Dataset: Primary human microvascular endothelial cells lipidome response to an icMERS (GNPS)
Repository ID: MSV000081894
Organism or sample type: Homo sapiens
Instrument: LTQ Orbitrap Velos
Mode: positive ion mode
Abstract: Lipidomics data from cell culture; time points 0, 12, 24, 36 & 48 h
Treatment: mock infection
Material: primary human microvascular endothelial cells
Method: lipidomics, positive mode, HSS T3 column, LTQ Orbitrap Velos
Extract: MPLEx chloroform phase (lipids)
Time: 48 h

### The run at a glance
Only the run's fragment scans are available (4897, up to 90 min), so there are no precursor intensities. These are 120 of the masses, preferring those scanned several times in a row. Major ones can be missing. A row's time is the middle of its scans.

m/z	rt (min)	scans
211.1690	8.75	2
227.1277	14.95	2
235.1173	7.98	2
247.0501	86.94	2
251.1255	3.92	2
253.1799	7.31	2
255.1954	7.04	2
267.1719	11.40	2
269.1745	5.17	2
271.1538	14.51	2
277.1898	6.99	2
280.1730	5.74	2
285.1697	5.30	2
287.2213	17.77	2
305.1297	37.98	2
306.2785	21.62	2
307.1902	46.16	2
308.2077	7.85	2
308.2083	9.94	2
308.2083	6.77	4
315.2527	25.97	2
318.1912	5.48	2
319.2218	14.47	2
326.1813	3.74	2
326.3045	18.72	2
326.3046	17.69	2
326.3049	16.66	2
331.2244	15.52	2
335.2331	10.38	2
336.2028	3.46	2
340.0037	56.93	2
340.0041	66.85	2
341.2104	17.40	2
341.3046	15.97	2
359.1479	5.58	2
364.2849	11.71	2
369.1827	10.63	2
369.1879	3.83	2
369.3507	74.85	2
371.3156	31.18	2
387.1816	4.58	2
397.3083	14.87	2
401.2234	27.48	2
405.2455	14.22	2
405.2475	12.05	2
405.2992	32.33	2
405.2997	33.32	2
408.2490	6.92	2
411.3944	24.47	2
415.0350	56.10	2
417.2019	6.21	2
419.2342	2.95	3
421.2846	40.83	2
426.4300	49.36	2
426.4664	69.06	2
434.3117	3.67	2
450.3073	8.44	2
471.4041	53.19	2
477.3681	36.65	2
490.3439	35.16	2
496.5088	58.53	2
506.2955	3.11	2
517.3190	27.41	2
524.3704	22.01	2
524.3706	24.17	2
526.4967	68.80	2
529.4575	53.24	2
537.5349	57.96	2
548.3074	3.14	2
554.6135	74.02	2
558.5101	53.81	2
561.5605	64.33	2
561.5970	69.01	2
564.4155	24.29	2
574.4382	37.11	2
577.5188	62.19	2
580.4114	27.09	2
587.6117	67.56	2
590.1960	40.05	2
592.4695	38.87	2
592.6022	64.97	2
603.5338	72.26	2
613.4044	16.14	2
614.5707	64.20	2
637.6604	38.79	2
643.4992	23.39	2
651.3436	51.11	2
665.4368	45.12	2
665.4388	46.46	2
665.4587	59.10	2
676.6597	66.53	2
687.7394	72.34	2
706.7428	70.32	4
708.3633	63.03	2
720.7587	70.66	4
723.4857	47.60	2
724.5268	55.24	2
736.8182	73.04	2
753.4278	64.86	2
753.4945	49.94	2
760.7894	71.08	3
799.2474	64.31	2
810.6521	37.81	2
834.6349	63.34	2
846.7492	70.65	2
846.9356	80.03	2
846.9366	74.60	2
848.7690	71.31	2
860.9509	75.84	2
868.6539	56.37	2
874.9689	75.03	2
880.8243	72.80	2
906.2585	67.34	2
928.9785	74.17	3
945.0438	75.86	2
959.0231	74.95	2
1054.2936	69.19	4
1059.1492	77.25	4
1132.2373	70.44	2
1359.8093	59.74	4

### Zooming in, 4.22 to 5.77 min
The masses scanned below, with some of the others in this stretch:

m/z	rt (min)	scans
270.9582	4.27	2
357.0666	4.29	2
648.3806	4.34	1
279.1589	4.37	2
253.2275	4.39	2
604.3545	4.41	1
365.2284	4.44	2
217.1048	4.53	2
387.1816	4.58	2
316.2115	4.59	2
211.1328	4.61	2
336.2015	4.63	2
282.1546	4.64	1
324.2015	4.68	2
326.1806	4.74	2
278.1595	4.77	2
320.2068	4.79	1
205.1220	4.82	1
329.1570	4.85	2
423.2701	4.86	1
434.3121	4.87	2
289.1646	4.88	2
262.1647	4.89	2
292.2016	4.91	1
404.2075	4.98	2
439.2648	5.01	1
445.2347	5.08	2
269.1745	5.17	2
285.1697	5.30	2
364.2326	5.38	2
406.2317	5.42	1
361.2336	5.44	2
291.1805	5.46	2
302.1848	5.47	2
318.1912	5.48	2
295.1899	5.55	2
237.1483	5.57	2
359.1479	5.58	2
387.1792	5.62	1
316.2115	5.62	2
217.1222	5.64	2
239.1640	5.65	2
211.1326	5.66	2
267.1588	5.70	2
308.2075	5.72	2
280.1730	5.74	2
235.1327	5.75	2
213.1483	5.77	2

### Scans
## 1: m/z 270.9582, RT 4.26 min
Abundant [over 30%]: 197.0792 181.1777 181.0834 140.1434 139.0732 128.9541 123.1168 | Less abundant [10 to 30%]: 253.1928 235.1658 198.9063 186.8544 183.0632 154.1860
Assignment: No formula scored well. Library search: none.

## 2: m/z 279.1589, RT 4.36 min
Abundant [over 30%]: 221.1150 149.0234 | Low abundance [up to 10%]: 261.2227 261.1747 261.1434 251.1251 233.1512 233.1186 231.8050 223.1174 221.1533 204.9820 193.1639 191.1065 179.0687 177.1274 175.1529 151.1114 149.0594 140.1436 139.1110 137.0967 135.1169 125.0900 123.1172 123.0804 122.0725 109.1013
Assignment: Fragments with one fitting formula: 140.1436 C9H18N+, 137.0967 C9H13O+, 123.1172 C9H15+, 109.1013 C8H13+. No formula scored well. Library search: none.

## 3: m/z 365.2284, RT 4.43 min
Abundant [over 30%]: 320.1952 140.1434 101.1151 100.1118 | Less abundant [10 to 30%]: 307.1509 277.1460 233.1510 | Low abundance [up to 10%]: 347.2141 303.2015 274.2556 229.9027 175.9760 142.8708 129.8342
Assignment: Fragments with one fitting formula: 140.1434 C9H18N+, 100.1118 C6H14N+. No formula scored well. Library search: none.

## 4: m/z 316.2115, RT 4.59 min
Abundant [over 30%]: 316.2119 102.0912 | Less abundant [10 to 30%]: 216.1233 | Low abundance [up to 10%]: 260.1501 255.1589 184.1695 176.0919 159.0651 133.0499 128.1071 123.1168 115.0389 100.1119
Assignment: Tentatively COC(=O)CCC(=O)OCCN1C(C)(C)CC(O)CC1(C)C or a related isomer (C16H29NO5, [M+H]+). Class: Fatty Acyls.
Fragment ions:
- 316.2119 = precursor
- 216.1233 = C10H18NO4+
- 184.1695 = C11H22NO+
- 176.0919 = C7H14NO4+
- 128.1071 = C7H14NO+
- 123.1168 = C9H15+
- 102.0912 = C5H12NO+
- 100.1119 = C6H14N+
Ranked candidates for C16H29NO5 [M+H]+:
- COC(=O)CCC(=O)OCCN1C(C)(C)CC(O)CC1(C)C: 0.43
- C=C(CC(=O)OC)OOCCN1C(C)(C)CC(O)CC1(C)C: 0.07
- COC(=O)CCC(=O)OCCN1C(C)(C)CCC(O)C1(C)C: 0.05
- none of these: 0.45

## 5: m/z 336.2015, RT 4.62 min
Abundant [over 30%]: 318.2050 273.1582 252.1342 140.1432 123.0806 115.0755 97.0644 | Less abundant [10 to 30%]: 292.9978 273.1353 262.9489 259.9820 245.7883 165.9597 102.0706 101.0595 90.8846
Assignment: Best ion formula, uncertain: C15H30NO7+. The call may need more than this one scan.
Fragment ions:
- 252.1342 = C14H20O4+•
- 123.0806 = C8H11O+
- 115.0755 = C6H11O2+
- 101.0595 = C5H9O2+
- 97.0644 = C6H9O+

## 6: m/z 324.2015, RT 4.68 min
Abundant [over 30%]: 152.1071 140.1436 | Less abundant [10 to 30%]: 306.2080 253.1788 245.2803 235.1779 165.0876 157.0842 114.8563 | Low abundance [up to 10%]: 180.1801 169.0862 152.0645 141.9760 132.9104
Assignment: Fragments with one fitting formula: 140.1436 C9H18N+. Candidate ion formulas, none certain: C14H30NO7+ 0.17. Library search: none.

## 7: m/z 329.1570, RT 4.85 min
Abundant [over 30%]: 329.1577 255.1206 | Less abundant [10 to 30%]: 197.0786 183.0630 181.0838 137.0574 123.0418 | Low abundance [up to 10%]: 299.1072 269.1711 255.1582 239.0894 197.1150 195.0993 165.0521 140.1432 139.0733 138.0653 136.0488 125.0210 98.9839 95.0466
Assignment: Losses from the precursor: C5H8O4 to 197.1150. Fragments with one fitting formula: 138.0653 C6H8N3O+. Candidate ion formulas, none certain: C14H26NaO7+ 0.09. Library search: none.

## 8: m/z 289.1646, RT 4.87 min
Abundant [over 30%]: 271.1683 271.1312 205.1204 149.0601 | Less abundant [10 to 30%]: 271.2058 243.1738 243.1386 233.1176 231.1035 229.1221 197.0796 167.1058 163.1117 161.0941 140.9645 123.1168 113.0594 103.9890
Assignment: Best ion formula, uncertain: C14H25O6+. This ion alone may not settle the call.

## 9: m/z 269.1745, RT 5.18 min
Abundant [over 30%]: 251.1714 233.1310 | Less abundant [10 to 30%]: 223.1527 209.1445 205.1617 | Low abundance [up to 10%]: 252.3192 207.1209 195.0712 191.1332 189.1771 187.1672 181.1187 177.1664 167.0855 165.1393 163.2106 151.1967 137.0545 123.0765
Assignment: Ion formula C15H25O4+; adduct and structure open. A better scan would help confirm this. Much of the strong signal is not assigned to this ion.

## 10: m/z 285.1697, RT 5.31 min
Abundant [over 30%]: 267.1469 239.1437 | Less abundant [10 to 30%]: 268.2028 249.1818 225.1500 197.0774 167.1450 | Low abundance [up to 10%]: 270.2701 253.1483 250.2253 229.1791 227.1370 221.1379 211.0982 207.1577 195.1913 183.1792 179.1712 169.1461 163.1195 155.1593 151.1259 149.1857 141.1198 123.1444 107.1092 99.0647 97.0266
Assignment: Best ion formula, uncertain: C15H25O5+. A better scan would help confirm this. Much of the strong signal is not assigned to this ion.

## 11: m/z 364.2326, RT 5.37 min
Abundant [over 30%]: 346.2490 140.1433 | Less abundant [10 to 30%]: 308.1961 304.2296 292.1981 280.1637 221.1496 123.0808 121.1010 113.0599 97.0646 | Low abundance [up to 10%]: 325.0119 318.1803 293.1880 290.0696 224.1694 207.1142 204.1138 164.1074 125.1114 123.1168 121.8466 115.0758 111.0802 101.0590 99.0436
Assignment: Fragments with one fitting formula: 164.1074 C10H14NO+, 140.1433 C9H18N+, 123.1168 C9H15+, 123.0808 C8H11O+, 121.1010 C9H13+, 115.0758 C6H11O2+, 113.0599 C6H9O2+. No formula scored well. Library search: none.

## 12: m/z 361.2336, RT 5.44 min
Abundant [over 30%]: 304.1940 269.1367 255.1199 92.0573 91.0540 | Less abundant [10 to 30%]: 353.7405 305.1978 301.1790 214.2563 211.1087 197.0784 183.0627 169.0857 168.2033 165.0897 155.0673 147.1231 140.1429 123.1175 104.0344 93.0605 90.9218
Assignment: Fragments with one fitting formula: 140.1429 C9H18N+, 123.1175 C9H15+, 104.0344 C3H6NO3+, 91.0540 C7H7+. Commonly read as 91.0540 (benzyl or tropylium), though other structures fit. No formula scored well. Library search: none.

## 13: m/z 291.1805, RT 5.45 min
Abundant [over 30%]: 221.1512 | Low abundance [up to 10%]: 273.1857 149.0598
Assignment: Candidate ion formulas, none certain: C15H23N4O2+ 0.09. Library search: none.

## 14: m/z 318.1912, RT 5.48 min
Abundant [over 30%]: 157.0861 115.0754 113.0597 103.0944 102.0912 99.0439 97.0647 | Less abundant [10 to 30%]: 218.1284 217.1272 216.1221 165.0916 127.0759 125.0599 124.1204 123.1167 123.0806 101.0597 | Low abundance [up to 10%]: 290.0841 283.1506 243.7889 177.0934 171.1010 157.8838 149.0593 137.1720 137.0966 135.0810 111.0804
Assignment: Fragments with one fitting formula: 157.0861 C8H13O3+, 137.0966 C9H13O+, 127.0759 C7H11O2+, 125.0599 C7H9O2+, 123.1167 C9H15+, 123.0806 C8H11O+. Candidate ion formulas, none certain: C15H28NO6+ 0.48. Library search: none.

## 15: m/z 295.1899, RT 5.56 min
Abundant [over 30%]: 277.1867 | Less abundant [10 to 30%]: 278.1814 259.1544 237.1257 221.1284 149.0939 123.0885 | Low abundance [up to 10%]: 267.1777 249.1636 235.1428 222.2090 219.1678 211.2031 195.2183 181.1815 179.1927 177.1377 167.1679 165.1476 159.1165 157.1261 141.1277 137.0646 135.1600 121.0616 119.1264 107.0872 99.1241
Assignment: Ion formula C17H27O4+; adduct and structure open. A better scan would help confirm this. Much of the strong signal is not assigned to this ion.

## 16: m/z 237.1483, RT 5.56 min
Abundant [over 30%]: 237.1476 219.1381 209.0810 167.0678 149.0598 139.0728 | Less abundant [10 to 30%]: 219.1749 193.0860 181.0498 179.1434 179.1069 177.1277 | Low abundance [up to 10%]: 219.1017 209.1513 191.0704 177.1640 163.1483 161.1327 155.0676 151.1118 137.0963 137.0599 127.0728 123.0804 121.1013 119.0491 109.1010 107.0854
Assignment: Ion C14H21O3+, likely [M+H]+ of C14H20O3; structure open.

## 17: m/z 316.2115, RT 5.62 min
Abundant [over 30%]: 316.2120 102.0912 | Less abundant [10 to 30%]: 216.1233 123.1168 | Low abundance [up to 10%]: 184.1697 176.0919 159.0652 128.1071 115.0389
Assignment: Tentatively COC(=O)CCC(=O)OCCN1C(C)(C)CC(O)CC1(C)C or a related isomer (C16H29NO5, [M+H]+).
Fragment ions:
- 316.2120 = precursor
- 216.1233 = C10H18NO4+
- 184.1697 = C11H22NO+
- 176.0919 = C7H14NO4+
- 128.1071 = C7H14NO+
- 123.1168 = C9H15+
- 102.0912 = C5H12NO+
Ranked candidates for C16H29NO5 [M+H]+:
- COC(=O)CCC(=O)OCCN1C(C)(C)CC(O)CC1(C)C: 0.44
- C=C(CC(=O)OC)OOCCN1C(C)(C)CC(O)CC1(C)C: 0.07
- COC(=O)CCC(=O)OCCN1C(C)(C)CCC(O)C1(C)C: 0.05
- none of these: 0.44

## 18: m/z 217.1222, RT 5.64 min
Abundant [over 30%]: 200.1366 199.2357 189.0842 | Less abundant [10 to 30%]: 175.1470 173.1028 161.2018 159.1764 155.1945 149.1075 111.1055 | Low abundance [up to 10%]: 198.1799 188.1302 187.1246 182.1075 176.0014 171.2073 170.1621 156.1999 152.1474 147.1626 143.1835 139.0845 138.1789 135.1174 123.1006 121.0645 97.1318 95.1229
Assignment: Ion formula C14H17O2+; adduct and structure open. A better scan would help confirm this. Much of the strong signal is not assigned to this ion.

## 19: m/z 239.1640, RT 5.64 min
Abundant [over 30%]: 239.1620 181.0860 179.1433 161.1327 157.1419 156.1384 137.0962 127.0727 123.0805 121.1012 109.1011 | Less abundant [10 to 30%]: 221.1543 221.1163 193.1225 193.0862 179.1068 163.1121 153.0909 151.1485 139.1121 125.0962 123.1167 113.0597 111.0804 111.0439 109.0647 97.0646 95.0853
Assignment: Losses from the precursor: H2O to 221.1543, C2H6O to 193.1225, C2H4O2 to 179.1433. Fragments with one fitting formula: 163.1121 C11H15O+, 161.1327 C12H17+, 151.1485 C11H19+, 139.1121 C9H15O+, 137.0962 C9H13O+, 123.1167 C9H15+, 121.1012 C9H13+, 109.1011 C8H13+, 95.0853 C7H11+. No formula scored well. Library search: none.

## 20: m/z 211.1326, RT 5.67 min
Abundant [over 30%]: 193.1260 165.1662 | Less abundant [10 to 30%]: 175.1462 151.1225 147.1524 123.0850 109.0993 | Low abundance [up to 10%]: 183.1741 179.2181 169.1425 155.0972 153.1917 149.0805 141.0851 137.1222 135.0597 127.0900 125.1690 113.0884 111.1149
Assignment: Ion formula C12H19O3+; adduct and structure open. A better scan would help confirm this. Much of the strong signal is not assigned to this ion.

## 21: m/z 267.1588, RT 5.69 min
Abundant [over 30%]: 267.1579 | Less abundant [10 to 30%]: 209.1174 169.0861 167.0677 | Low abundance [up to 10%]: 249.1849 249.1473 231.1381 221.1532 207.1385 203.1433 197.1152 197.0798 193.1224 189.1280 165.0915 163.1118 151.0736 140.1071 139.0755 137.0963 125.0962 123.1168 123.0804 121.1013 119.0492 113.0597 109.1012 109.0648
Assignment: Best ion formula, uncertain: C13H24NaO4+.
Fragment ions:
- 267.1579 = precursor
- 249.1473 = C13H22NaO3+ (H2O lost)
- 207.1385 = C13H19O2+
- 197.1152 = C9H18NaO3+ (C4H6O lost)
- 193.1224 = C12H17O2+
- 189.1280 = C13H17O+
- 169.0861 = C9H13O3+
- 167.0677 = C7H12NaO3+
- 165.0915 = C10H13O2+
- 163.1118 = C11H15O+
- 151.0736 = C7H12NaO2+
- 139.0755 = C8H11O2+
- 137.0963 = C9H13O+
- 125.0962 = C8H13O+
- 123.1168 = C9H15+
- 123.0804 = C8H11O+
- 121.1013 = C9H13+
- 119.0492 = C8H7O+
- 113.0597 = C6H9O2+
- 109.1012 = C8H13+
- 109.0648 = C7H9O+

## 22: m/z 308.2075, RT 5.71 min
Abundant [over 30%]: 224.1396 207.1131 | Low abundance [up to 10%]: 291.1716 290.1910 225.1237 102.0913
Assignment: No formula scored well. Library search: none.

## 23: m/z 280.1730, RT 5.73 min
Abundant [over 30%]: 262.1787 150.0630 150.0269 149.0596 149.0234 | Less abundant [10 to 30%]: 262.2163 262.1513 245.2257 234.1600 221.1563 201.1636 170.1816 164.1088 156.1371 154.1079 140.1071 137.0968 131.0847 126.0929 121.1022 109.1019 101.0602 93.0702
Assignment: Fragments with one fitting formula: 154.1079 C6H12N5+, 140.1071 C8H14NO+, 137.0968 C9H13O+, 131.0847 C10H11+, 121.1022 C9H13+, 109.1019 C8H13+, 93.0702 C7H9+. No formula scored well. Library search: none.

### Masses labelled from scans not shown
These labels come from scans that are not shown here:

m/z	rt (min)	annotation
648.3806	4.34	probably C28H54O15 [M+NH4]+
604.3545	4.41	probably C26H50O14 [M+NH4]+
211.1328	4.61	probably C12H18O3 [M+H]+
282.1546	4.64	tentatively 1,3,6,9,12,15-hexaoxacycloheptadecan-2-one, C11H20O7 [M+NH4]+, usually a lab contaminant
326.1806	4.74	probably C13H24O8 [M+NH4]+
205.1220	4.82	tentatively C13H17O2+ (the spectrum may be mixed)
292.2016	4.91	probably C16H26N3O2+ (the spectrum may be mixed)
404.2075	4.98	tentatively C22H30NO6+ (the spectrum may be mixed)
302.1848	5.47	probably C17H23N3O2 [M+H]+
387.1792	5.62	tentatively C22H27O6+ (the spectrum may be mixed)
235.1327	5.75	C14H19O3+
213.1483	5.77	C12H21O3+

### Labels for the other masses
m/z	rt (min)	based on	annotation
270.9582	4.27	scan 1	unlabelled
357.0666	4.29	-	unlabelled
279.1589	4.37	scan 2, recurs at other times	unlabelled (perhaps background, or a peak's tail)
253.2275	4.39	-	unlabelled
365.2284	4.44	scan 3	unlabelled
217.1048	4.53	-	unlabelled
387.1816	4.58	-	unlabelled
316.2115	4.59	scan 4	tentatively COC(=O)CCC(=O)OCCN1C(C)(C)CC(O)CC1(C)C or an isomer, C16H29NO5 [M+H]+, usually a lab contaminant
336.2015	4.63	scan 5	tentatively C15H30NO7+
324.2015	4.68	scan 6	unlabelled
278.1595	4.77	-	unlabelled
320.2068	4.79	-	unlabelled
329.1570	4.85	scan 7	unlabelled
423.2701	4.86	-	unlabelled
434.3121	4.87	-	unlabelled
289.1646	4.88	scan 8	tentatively C14H25O6+
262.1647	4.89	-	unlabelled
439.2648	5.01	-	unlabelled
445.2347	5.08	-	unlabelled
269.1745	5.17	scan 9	probably C15H25O4+ (the spectrum may be mixed)
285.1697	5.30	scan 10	tentatively C15H25O5+ (the spectrum may be mixed)
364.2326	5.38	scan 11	unlabelled
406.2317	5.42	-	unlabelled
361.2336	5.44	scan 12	unlabelled
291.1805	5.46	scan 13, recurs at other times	unlabelled (perhaps background, or a peak's tail)
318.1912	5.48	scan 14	unlabelled
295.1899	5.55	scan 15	probably C17H27O4+ (the spectrum may be mixed)
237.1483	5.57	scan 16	probably C14H20O3 [M+H]+
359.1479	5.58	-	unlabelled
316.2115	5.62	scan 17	tentatively COC(=O)CCC(=O)OCCN1C(C)(C)CC(O)CC1(C)C or an isomer, C16H29NO5 [M+H]+, usually a lab contaminant
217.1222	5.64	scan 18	probably C14H17O2+ (the spectrum may be mixed)
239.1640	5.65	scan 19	unlabelled
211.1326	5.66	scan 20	probably C12H19O3+ (the spectrum may be mixed)
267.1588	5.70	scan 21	tentatively C13H24NaO4+
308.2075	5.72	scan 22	unlabelled
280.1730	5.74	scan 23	unlabelled